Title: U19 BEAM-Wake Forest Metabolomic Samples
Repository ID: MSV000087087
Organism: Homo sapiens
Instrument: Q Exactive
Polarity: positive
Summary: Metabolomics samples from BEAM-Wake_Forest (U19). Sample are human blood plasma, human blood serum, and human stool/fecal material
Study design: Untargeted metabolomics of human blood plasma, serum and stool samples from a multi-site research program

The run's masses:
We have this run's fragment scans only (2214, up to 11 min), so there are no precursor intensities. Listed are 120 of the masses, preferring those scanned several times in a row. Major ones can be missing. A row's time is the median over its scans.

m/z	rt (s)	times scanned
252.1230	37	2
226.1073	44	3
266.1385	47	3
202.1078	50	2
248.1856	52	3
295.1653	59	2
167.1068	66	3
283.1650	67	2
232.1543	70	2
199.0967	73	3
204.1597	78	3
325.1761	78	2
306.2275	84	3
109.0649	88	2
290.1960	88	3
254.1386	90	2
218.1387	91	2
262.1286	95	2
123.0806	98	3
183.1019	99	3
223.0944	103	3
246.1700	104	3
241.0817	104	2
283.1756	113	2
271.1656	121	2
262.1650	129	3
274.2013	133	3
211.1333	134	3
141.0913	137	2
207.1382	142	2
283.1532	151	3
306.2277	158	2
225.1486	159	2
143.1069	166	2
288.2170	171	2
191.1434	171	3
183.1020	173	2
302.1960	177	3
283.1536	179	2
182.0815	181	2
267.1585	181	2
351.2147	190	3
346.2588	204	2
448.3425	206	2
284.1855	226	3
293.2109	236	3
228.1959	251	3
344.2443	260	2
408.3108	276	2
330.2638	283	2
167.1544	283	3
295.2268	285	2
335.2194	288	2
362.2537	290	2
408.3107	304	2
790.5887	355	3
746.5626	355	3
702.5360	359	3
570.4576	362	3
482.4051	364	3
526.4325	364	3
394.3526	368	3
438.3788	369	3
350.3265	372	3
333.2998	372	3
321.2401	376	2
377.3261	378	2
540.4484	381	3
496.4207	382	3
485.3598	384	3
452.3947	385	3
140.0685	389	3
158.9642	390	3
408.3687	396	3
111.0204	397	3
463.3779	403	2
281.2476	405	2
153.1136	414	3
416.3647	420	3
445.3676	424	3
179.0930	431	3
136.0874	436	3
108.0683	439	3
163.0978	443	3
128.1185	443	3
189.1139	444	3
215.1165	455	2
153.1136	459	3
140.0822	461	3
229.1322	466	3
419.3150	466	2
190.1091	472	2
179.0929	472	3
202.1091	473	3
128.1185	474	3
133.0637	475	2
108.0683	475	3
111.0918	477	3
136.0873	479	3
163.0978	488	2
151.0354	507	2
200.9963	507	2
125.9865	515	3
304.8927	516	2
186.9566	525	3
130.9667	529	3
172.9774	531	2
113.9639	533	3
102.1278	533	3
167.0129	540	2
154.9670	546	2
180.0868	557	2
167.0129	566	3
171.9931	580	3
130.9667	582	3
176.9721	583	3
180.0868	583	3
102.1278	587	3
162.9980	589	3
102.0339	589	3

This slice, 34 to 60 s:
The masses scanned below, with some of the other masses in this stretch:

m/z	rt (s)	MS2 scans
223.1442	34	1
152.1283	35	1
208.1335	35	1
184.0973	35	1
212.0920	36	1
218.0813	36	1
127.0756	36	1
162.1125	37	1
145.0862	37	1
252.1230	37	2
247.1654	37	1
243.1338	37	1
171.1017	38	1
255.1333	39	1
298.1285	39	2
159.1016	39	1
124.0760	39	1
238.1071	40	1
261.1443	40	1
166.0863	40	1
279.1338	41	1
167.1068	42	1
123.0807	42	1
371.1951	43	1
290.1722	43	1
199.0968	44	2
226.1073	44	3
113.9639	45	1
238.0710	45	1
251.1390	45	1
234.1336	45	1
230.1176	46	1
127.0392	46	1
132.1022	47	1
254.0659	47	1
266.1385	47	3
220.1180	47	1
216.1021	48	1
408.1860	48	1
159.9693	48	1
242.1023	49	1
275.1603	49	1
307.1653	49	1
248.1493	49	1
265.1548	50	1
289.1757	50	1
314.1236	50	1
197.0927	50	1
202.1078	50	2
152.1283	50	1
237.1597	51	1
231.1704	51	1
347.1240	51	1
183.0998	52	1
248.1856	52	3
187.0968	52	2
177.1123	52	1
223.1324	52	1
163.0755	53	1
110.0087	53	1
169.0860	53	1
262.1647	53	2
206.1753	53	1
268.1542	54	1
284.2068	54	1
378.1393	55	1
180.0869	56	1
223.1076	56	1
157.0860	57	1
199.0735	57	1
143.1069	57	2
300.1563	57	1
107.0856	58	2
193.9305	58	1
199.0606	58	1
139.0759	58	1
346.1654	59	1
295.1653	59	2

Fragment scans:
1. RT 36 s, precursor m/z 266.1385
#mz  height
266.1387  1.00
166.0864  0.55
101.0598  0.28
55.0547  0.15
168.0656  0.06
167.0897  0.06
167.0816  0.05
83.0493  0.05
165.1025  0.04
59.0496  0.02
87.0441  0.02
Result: Ion formula probably C14H20NO4+. (p = 0.83).
Annotated peaks:
- 55.0547 C4H7+
- 59.0496 C3H7O+
- 83.0493 C5H7O+
- 87.0441 C4H7O2+
- 101.0598 C5H9O2+
- 166.0864 C9H12NO2+
- 168.0656 C8H10NO3+
- 266.1387 C14H20NO4+ precursor

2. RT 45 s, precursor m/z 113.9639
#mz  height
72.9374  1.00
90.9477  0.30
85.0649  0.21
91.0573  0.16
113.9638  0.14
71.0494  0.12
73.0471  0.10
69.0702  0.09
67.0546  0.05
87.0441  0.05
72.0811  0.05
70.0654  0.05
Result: Probably not a sample metabolite as such: iron adduct ion, FeC2H4NO+. (p = 0.97)

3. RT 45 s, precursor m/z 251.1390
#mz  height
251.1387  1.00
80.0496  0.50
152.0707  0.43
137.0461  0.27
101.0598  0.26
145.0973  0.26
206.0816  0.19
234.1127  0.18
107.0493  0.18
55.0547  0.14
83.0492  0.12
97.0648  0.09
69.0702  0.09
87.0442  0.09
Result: Ion formula probably C13H19N2O3+. (p = 0.83).
Annotated peaks:
- 55.0547 C4H7+
- 69.0702 C5H9+
- 80.0496 C5H6N+
- 83.0492 C5H7O+
- 87.0442 C4H7O2+
- 97.0648 C6H9O+
- 101.0598 C5H9O2+
- 107.0493 C7H7O+
- 145.0973 C6H13N2O2+
- 152.0707 C8H10NO2+
- 206.0816 C11H12NO3+
- 234.1127 C13H16NO3+
- 251.1387 C13H19N2O3+ precursor

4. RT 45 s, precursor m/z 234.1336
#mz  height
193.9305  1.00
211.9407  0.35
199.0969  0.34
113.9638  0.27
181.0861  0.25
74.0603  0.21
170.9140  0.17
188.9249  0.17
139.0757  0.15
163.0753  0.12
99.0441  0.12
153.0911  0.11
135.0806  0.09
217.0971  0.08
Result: Composition C10H20NO5+; not identified further. Much of the strong signal is not assigned to this ion.

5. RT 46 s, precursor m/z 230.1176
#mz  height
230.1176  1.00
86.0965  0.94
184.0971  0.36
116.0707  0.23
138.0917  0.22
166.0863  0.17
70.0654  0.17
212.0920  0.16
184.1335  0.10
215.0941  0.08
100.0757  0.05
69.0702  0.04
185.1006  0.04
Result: Likely formula C14H15NO2 ([M+H]+, ion C14H16NO2+).

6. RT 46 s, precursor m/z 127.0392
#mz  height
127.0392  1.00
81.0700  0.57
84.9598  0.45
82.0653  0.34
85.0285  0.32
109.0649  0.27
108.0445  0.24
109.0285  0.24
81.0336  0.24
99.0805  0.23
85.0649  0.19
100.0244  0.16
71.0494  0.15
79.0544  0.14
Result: Ion formula probably C6H7O3+. A better scan would help confirm this.

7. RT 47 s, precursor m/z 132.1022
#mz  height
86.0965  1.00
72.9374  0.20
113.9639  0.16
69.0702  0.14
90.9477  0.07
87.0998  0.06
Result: Likely formula C6H13NO2 ([M+H]+, ion C6H14NO2+). (p = 0.97).
Candidates for C6H13NO2 [M+H]+, with the chance of each:
- Leucine, CC(C)CC(N)C(=O)O, p=11%
- Isoleucine, CCC(C)C(N)C(=O)O, p=11%
- Norleucine, CCCCC(N)C(=O)O, p=5%
- other, p=73%
Annotated peaks:
- 69.0702 C5H9+
- 86.0965 C5H12N+

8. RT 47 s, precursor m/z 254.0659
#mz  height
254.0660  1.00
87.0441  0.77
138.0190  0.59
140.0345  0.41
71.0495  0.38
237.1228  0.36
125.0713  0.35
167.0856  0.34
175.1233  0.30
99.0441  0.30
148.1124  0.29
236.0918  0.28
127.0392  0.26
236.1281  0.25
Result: Likely formula C11H11NO6 ([M+H]+, ion C11H12NO6+). (p = 0.80).
Annotated peaks:
- 71.0495 C4H7O+
- 87.0441 C4H7O2+
- 99.0441 C5H7O2+
- 127.0392 C6H7O3+
- 138.0190 C6H4NO3+
- 140.0345 C6H6NO3+
- 254.0660 C11H12NO6+ precursor

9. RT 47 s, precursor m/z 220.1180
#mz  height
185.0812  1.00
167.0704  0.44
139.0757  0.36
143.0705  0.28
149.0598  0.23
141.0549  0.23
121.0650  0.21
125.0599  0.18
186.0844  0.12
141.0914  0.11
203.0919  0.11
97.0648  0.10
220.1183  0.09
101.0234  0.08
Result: Composition C9H18NO5+; not identified further. (p = 1.00).
Annotated peaks:
- 97.0648 C6H9O+
- 101.0234 C4H5O3+
- 121.0650 C8H9O+
- 125.0599 C7H9O2+
- 139.0757 C8H11O2+
- 141.0549 C7H9O3+
- 141.0914 C8H13O2+
- 143.0705 C7H11O3+
- 149.0598 C9H9O2+
- 167.0704 C9H11O3+
- 185.0812 C9H13O4+
- 203.0919 C9H15O5+
- 220.1183 C9H18NO5+ precursor

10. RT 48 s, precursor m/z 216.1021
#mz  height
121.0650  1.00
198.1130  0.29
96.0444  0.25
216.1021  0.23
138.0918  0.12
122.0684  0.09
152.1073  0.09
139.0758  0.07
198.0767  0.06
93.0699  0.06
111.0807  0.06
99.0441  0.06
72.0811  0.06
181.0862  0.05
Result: Ion formula probably C13H14NO2+. (p = 0.57).
Annotated peaks:
- 93.0699 C7H9+
- 96.0444 C5H6NO+
- 99.0441 C5H7O2+
- 111.0807 C7H11O+
- 121.0650 C8H9O+
- 139.0758 C8H11O2+
- 216.1021 C13H14NO2+ precursor

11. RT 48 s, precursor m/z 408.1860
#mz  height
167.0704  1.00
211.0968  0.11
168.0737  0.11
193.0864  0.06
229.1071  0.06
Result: Tentatively COc1cc(CC(O)CO)cc(OC)c1OC1OC(CO)C(O)C(O)C1O or a related isomer (C17H26O10, [M+NH4]+). (p = 0.53).
Annotated peaks:
- 167.0704 C9H11O3+
- 193.0864 C11H13O3+
- 211.0968 C11H15O4+
- 229.1071 C11H17O5+

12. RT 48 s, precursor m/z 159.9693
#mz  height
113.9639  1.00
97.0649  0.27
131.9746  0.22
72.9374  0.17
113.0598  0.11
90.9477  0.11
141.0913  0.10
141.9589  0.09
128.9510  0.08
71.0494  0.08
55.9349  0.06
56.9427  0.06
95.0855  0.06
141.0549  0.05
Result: Likely inorganic or metal-containing ion. (p = 0.80)

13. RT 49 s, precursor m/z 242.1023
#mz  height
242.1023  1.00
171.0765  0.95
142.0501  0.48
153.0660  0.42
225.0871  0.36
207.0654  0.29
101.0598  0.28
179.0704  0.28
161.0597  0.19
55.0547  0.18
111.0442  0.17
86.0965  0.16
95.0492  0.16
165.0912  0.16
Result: Ion formula probably C11H16NO5+. (p = 0.63).
Annotated peaks:
- 55.0547 C4H7+
- 86.0965 C5H12N+
- 95.0492 C6H7O+
- 101.0598 C5H9O2+
- 111.0442 C6H7O2+
- 142.0501 C6H8NO3+
- 161.0597 C10H9O2+
- 165.0912 C10H13O2+
- 179.0704 C10H11O3+
- 207.0654 C11H11O4+
- 242.1023 C11H16NO5+ precursor

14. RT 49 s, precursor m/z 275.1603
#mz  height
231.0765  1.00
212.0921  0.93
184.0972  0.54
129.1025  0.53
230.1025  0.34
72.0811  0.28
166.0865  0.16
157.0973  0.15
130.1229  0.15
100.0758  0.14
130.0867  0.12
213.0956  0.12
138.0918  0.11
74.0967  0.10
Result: Ion formula probably C12H23N2O5+. (p = 0.86).
Annotated peaks:
- 72.0811 C4H10N+
- 74.0967 C4H12N+
- 100.0758 C5H10NO+
- 129.1025 C6H13N2O+
- 130.0867 C6H12NO2+
- 130.1229 C7H16NO+
- 138.0918 C8H12NO+
- 157.0973 C7H13N2O2+
- 166.0865 C9H12NO2+
- 184.0972 C9H14NO3+
- 212.0921 C10H14NO4+
- 230.1025 C10H16NO5+

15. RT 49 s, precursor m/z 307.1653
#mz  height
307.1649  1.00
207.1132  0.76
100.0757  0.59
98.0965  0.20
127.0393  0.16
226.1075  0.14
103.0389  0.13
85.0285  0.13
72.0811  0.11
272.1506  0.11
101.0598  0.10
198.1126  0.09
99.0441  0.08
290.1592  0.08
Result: Ion formula probably C16H23N2O4+. This ion alone may not settle the call. (p = 0.79).
Annotated peaks:
- 72.0811 C4H10N+
- 85.0285 C4H5O2+
- 98.0965 C6H12N+
- 99.0441 C5H7O2+
- 100.0757 C5H10NO+
- 101.0598 C5H9O2+
- 103.0389 C4H7O3+
- 127.0393 C6H7O3+
- 198.1126 C10H16NO3+
- 207.1132 C11H15N2O2+
- 226.1075 C11H16NO4+
- 307.1649 C16H23N2O4+ precursor

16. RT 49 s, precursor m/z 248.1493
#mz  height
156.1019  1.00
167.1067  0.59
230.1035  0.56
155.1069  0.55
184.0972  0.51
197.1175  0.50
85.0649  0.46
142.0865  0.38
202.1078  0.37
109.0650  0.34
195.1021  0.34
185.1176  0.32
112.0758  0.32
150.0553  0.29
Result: Composition C11H22NO5+; not identified further. (p = 0.96).
Annotated peaks:
- 85.0649 C5H9O+
- 109.0650 C7H9O+
- 150.0553 C8H8NO2+
- 155.1069 C9H15O2+
- 156.1019 C8H14NO2+
- 167.1067 C10H15O2+
- 184.0972 C9H14NO3+
- 185.1176 C10H17O3+
- 195.1021 C11H15O3+
- 202.1078 C9H16NO4+

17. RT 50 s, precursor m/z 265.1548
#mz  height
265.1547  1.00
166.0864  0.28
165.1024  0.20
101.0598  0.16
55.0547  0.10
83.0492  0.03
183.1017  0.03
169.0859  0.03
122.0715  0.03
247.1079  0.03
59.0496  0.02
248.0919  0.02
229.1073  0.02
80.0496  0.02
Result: Composition C14H21N2O3+; not identified further. (p = 0.99).
Annotated peaks:
- 55.0547 C4H7+
- 59.0496 C3H7O+
- 80.0496 C5H6N+
- 83.0492 C5H7O+
- 101.0598 C5H9O2+
- 165.1024 C9H13N2O+
- 166.0864 C9H12NO2+
- 169.0859 C9H13O3+
- 183.1017 C10H15O3+
- 265.1547 C14H21N2O3+ precursor

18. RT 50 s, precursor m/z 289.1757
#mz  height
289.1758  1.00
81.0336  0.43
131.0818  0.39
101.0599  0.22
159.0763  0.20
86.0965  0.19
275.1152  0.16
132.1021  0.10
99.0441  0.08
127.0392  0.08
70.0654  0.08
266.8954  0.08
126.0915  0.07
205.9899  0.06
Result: Ion formula probably C13H25N2O5+. A better scan would help confirm this. (p = 0.81).
Annotated peaks:
- 70.0654 C4H8N+
- 81.0336 C5H5O+
- 86.0965 C5H12N+
- 99.0441 C5H7O2+
- 101.0599 C5H9O2+
- 126.0915 C7H12NO+
- 127.0392 C6H7O3+
- 131.0818 C5H11N2O2+
- 132.1021 C6H14NO2+
- 159.0763 C6H11N2O3+
- 289.1758 C13H25N2O5+ precursor

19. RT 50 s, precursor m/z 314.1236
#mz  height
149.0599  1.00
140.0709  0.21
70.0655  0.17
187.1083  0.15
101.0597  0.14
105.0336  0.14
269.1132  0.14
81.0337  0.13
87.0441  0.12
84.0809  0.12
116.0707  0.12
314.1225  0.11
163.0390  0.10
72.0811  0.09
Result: Composition C14H20NO7+; not identified further. (p = 0.99).
Annotated peaks:
- 81.0337 C5H5O+
- 87.0441 C4H7O2+
- 101.0597 C5H9O2+
- 105.0336 C7H5O+
- 149.0599 C9H9O2+
- 163.0390 C9H7O3+
- 314.1225 C14H20NO7+ precursor

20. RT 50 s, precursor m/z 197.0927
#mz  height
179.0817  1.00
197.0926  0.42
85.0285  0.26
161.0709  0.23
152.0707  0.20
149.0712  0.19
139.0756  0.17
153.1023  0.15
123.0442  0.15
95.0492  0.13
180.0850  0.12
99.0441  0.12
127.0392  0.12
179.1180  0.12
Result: Precursor loses H2O to 179.0817, 2 H2O to 161.0709, CO2 to 153.1023, CH3NO to 152.0707. Ranked ion formulas (unconfirmed): C9H13N2O3+, score 0.87. Top candidate: [M+H]+ of C9H12N2O3. If C9H13N2O3+: fragment formulas: 179.0817 C9H11N2O2+, 161.0709 C9H9N2O+, 153.1023 C8H13N2O+, 152.0707 C8H10NO2+, 149.0712 C8H9N2O+, 139.0756 C8H11O2+, 127.0392 C6H7O3+, 123.0442 C7H7O2+, 99.0441 C5H7O2+, 95.0492 C6H7O+, 85.0285 C4H5O2+. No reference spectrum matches.

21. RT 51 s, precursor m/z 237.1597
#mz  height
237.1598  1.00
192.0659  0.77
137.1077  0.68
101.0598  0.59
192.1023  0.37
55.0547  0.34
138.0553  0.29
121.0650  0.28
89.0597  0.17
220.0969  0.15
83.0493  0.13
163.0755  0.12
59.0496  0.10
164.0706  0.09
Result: Ion formula probably C13H21N2O2+. (p = 0.75).
Annotated peaks:
- 55.0547 C4H7+
- 59.0496 C3H7O+
- 83.0493 C5H7O+
- 101.0598 C5H9O2+
- 121.0650 C8H9O+
- 137.1077 C8H13N2+
- 138.0553 C7H8NO2+
- 163.0755 C10H11O2+
- 164.0706 C9H10NO2+
- 192.1023 C11H14NO2+
- 237.1598 C13H21N2O2+ precursor

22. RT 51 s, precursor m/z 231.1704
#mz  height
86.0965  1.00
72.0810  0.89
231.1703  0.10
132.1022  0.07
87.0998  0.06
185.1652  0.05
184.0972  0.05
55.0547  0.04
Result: C11H22N2O3, seen as [M+H]+. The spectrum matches ValylIsoleucine, CCC(C)C(NC(=O)C(N)C(C)C)C(=O)O (MSI level 2). Could also be Leucylvaline (CC(C)CC(N)C(=O)NC(C(=O)O)C(C)C).
Annotated peaks:
- 55.0547 C4H7+
- 72.0810 C4H10N+
- 86.0965 C5H12N+
- 132.1022 C6H14NO2+
- 185.1652 C10H21N2O+
- 231.1703 C11H23N2O3+ precursor

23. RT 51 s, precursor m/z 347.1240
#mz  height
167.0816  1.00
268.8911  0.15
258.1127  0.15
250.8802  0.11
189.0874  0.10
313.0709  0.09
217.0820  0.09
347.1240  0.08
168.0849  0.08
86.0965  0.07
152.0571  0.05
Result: Likely formula C17H18N2O6 ([M+H]+, ion C17H19N2O6+). (p = 0.73).
Annotated peaks:
- 86.0965 C5H12N+
- 167.0816 C8H11N2O2+
- 189.0874 C7H13N2O4+
- 217.0820 C8H13N2O5+
- 258.1127 C15H16NO3+
- 347.1240 C17H19N2O6+ precursor

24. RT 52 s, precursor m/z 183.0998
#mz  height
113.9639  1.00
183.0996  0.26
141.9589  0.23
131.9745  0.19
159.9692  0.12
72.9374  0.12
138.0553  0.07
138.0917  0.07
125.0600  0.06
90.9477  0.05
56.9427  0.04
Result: Likely inorganic or metal-containing ion. (p = 0.80)

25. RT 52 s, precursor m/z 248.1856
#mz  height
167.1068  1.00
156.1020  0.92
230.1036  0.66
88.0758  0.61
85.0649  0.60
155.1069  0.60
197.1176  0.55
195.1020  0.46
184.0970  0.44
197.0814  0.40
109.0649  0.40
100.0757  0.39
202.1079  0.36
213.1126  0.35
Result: Ion formula probably C12H26NO4+. (p = 0.80).
Annotated peaks:
- 85.0649 C5H9O+
- 88.0758 C4H10NO+
- 100.0757 C5H10NO+
- 109.0649 C7H9O+
- 155.1069 C9H15O2+
- 167.1068 C10H15O2+

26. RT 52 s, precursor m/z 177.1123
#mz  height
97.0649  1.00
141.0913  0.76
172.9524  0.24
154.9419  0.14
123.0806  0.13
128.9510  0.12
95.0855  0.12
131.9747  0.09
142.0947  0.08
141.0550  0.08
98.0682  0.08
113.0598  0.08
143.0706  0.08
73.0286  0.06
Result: Likely formula C8H16O4 ([M+H]+, ion C8H17O4+). (p = 0.92).
Candidates for C8H16O4 [M+H]+, with the chance of each:
- CC(O)C1(O)CCC(O)OC1C (in silico), p=18%
- 2,3-Dihydropyrenophorolic acid, CC(O)CCC(O)CCC(=O)O, p=4%
- other, p=78%
Annotated peaks:
- 73.0286 C3H5O2+
- 95.0855 C7H11+
- 97.0649 C6H9O+
- 113.0598 C6H9O2+
- 123.0806 C8H11O+
- 141.0913 C8H13O2+
- 143.0706 C7H11O3+

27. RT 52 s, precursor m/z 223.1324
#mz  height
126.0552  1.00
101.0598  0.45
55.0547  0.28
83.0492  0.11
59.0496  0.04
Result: By mass alone: 101.0598 C5H9O2+, 83.0492 C5H7O+, 55.0547 C4H7+. No confident formula. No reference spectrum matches.

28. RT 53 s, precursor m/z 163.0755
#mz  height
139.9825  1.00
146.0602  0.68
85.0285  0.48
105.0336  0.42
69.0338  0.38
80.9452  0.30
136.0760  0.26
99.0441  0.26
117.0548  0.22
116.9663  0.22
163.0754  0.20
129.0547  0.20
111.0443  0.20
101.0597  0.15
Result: Ion formula probably C10H11O2+. Much of the strong signal is not assigned to this ion.

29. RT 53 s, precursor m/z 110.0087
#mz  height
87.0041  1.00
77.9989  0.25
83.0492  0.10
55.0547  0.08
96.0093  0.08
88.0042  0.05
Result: Probably not a sample metabolite as such: magnesium adduct ion, MgC3H4NO2+. (p = 0.94)

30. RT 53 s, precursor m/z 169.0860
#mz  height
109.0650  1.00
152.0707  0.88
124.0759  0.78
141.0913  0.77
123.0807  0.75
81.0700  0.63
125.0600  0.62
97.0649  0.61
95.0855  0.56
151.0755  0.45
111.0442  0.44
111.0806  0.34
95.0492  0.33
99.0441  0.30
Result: Likely formula C9H12O3 ([M+H]+, ion C9H13O3+). (p = 0.87).
Annotated peaks:
- 81.0700 C6H9+
- 95.0492 C6H7O+
- 95.0855 C7H11+
- 97.0649 C6H9O+
- 99.0441 C5H7O2+
- 109.0650 C7H9O+
- 111.0442 C6H7O2+
- 111.0806 C7H11O+
- 123.0807 C8H11O+
- 125.0600 C7H9O2+
- 141.0913 C8H13O2+
- 151.0755 C9H11O2+

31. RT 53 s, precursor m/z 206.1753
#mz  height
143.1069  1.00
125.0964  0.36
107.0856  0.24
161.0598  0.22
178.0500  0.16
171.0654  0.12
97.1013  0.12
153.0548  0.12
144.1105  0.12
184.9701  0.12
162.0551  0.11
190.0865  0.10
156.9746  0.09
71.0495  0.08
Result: Likely formula C10H20O3 ([M+NH4]+, ion C10H24NO3+). (p = 0.81).
Annotated peaks:
- 71.0495 C4H7O+
- 97.1013 C7H13+
- 107.0856 C8H11+
- 125.0964 C8H13O+
- 143.1069 C8H15O2+

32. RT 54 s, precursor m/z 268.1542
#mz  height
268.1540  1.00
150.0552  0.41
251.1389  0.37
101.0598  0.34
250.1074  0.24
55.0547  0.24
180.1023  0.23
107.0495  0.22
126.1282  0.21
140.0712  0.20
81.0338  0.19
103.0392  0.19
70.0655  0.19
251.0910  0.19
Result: Composition C14H22NO4+; not identified further. (p = 0.95).
Annotated peaks:
- 55.0547 C4H7+
- 70.0655 C4H8N+
- 81.0338 C5H5O+
- 101.0598 C5H9O2+
- 103.0392 C4H7O3+
- 107.0495 C7H7O+
- 126.1282 C8H16N+
- 140.0712 C7H10NO2+
- 150.0552 C8H8NO2+
- 180.1023 C10H14NO2+
- 268.1540 C14H22NO4+ precursor

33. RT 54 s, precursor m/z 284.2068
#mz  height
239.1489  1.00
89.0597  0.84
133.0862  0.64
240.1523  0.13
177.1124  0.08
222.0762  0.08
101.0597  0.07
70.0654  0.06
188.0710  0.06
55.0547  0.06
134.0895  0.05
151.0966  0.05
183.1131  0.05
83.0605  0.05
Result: [M+NH4]+ of C12H26O6; best candidate, uncertain: 3,6,9,12,15-Pentaoxaheptadecan-1-ol, CCOCCOCCOCCOCCOCCO. (p = 0.52). Class: Organooxygen compounds.
Candidates for C12H26O6 [M+NH4]+, with the chance of each:
- 3,6,9,12,15-Pentaoxaheptadecan-1-ol, CCOCCOCCOCCOCCOCCO, p=52%
- other, p=48%
Annotated peaks:
- 55.0547 C4H7+
- 89.0597 C4H9O2+
- 101.0597 C5H9O2+
- 133.0862 C6H13O3+
- 151.0966 C6H15O4+
- 239.1489 C10H23O6+

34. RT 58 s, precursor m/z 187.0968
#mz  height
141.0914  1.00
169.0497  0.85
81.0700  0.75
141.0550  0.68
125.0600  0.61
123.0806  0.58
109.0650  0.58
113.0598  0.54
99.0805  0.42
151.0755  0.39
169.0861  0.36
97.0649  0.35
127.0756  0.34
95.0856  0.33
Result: Precursor loses 2 H2O to 151.0755, CH2O2 to 141.0914, C2H6O to 141.0550, CH2O2 + H2O to 123.0806. By mass alone: 169.0861 C9H13O3+, 141.0914 C8H13O2+, 141.0550 C7H9O3+, 127.0756 C7H11O2+, 125.0600 C7H9O2+, 123.0806 C8H11O+, 113.0598 C6H9O2+, 109.0650 C7H9O+, 99.0805 C6H11O+, 97.0649 C6H9O+, 95.0856 C7H11+, 81.0700 C6H9+. No confident formula. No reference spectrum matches.

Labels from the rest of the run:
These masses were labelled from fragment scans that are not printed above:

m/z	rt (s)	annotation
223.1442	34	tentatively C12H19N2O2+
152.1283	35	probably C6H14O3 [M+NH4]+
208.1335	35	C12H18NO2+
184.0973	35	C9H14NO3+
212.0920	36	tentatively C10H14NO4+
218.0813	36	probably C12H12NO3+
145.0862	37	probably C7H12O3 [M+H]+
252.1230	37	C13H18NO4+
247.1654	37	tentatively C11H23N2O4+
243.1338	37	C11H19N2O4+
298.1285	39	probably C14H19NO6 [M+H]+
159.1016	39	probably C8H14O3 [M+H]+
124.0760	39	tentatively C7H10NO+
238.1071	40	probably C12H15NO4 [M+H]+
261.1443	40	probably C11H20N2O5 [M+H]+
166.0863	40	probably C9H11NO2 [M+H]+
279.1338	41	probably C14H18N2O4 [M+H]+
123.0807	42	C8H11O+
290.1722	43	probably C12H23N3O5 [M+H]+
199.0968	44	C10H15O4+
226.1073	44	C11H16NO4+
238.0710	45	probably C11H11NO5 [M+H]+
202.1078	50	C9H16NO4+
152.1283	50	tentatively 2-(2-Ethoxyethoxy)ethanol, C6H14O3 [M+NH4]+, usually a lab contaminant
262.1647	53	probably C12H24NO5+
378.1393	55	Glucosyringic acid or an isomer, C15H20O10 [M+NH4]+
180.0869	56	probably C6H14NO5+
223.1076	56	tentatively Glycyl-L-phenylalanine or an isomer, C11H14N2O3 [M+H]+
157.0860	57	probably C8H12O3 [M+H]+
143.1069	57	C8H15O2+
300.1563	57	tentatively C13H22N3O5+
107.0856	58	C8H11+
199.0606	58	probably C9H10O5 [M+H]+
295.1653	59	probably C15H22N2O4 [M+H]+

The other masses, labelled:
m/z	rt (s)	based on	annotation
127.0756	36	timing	probably [M+H-H2O]+ of the molecule that gives 145.0862 (C7H12O3)
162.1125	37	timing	probably [M+NH4]+ of the molecule that gives 145.0862 (C7H12O3)
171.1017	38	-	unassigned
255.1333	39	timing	probably [M+NH4]+ of the molecule that gives 238.1071 (C12H15NO4)
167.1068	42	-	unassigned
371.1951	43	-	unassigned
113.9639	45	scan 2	probably an iron adduct ion
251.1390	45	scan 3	tentatively C13H19N2O3+
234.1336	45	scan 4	probably C10H20NO5+ (the spectrum may be mixed)
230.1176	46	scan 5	probably C14H15NO2 [M+H]+
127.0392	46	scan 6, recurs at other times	tentatively C6H7O3+ (perhaps background, or a peak's tail)
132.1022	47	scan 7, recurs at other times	probably C6H13NO2 [M+H]+ (perhaps background, or a peak's tail)
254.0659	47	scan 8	probably C11H11NO6 [M+H]+
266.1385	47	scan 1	tentatively C14H20NO4+
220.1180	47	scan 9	C9H18NO5+
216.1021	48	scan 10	tentatively C13H14NO2+
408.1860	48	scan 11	tentatively COc1cc(CC(O)CO)cc(OC)c1OC1OC(CO)C(O)C(O)C1O or an isomer, C17H26O10 [M+NH4]+
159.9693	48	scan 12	probably an inorganic or metal-containing ion
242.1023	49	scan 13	tentatively C11H16NO5+
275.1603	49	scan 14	tentatively C12H23N2O5+
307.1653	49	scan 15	tentatively C16H23N2O4+
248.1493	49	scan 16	C11H22NO5+
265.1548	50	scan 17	C14H21N2O3+
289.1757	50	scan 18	tentatively C13H25N2O5+
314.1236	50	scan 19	C14H20NO7+
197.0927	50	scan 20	unassigned
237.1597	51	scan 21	tentatively C13H21N2O2+
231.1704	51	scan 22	putatively ValylIsoleucine or an isomer, C11H22N2O3 [M+H]+
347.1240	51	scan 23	probably C17H18N2O6 [M+H]+
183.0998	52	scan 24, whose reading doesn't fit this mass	unassigned
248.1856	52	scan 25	tentatively C12H26NO4+
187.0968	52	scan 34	unassigned
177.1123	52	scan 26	probably C8H16O4 [M+H]+
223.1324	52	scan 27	unassigned
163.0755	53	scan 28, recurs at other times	tentatively C10H11O2+ (the spectrum may be mixed) (perhaps background, or a peak's tail)
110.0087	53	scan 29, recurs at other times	probably a magnesium adduct ion (perhaps background, or a peak's tail)
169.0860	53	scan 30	probably C9H12O3 [M+H]+
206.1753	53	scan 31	probably C10H20O3 [M+NH4]+
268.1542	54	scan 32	C14H22NO4+
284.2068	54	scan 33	tentatively 3,6,9,12,15-Pentaoxaheptadecan-1-ol, C12H26O6 [M+NH4]+, usually a lab contaminant
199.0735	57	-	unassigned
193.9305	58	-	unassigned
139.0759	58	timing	probably [M+H-H2O]+ of the molecule that gives 157.0860 (C8H12O3)
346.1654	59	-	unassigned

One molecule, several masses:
- At 37 s, 3 masses probably come from one molecule, C7H12O3: 145.0862 [M+H]+, 162.1125 [M+NH4]+ and 127.0756 [M+H-H2O]+.
- At 40 s, 2 masses probably come from one molecule, C12H15NO4: 238.1071 [M+H]+ and 255.1333 [M+NH4]+.
- At 57 s, 2 masses probably come from one molecule, C8H12O3: 157.0860 [M+H]+ and 139.0759 [M+H-H2O]+.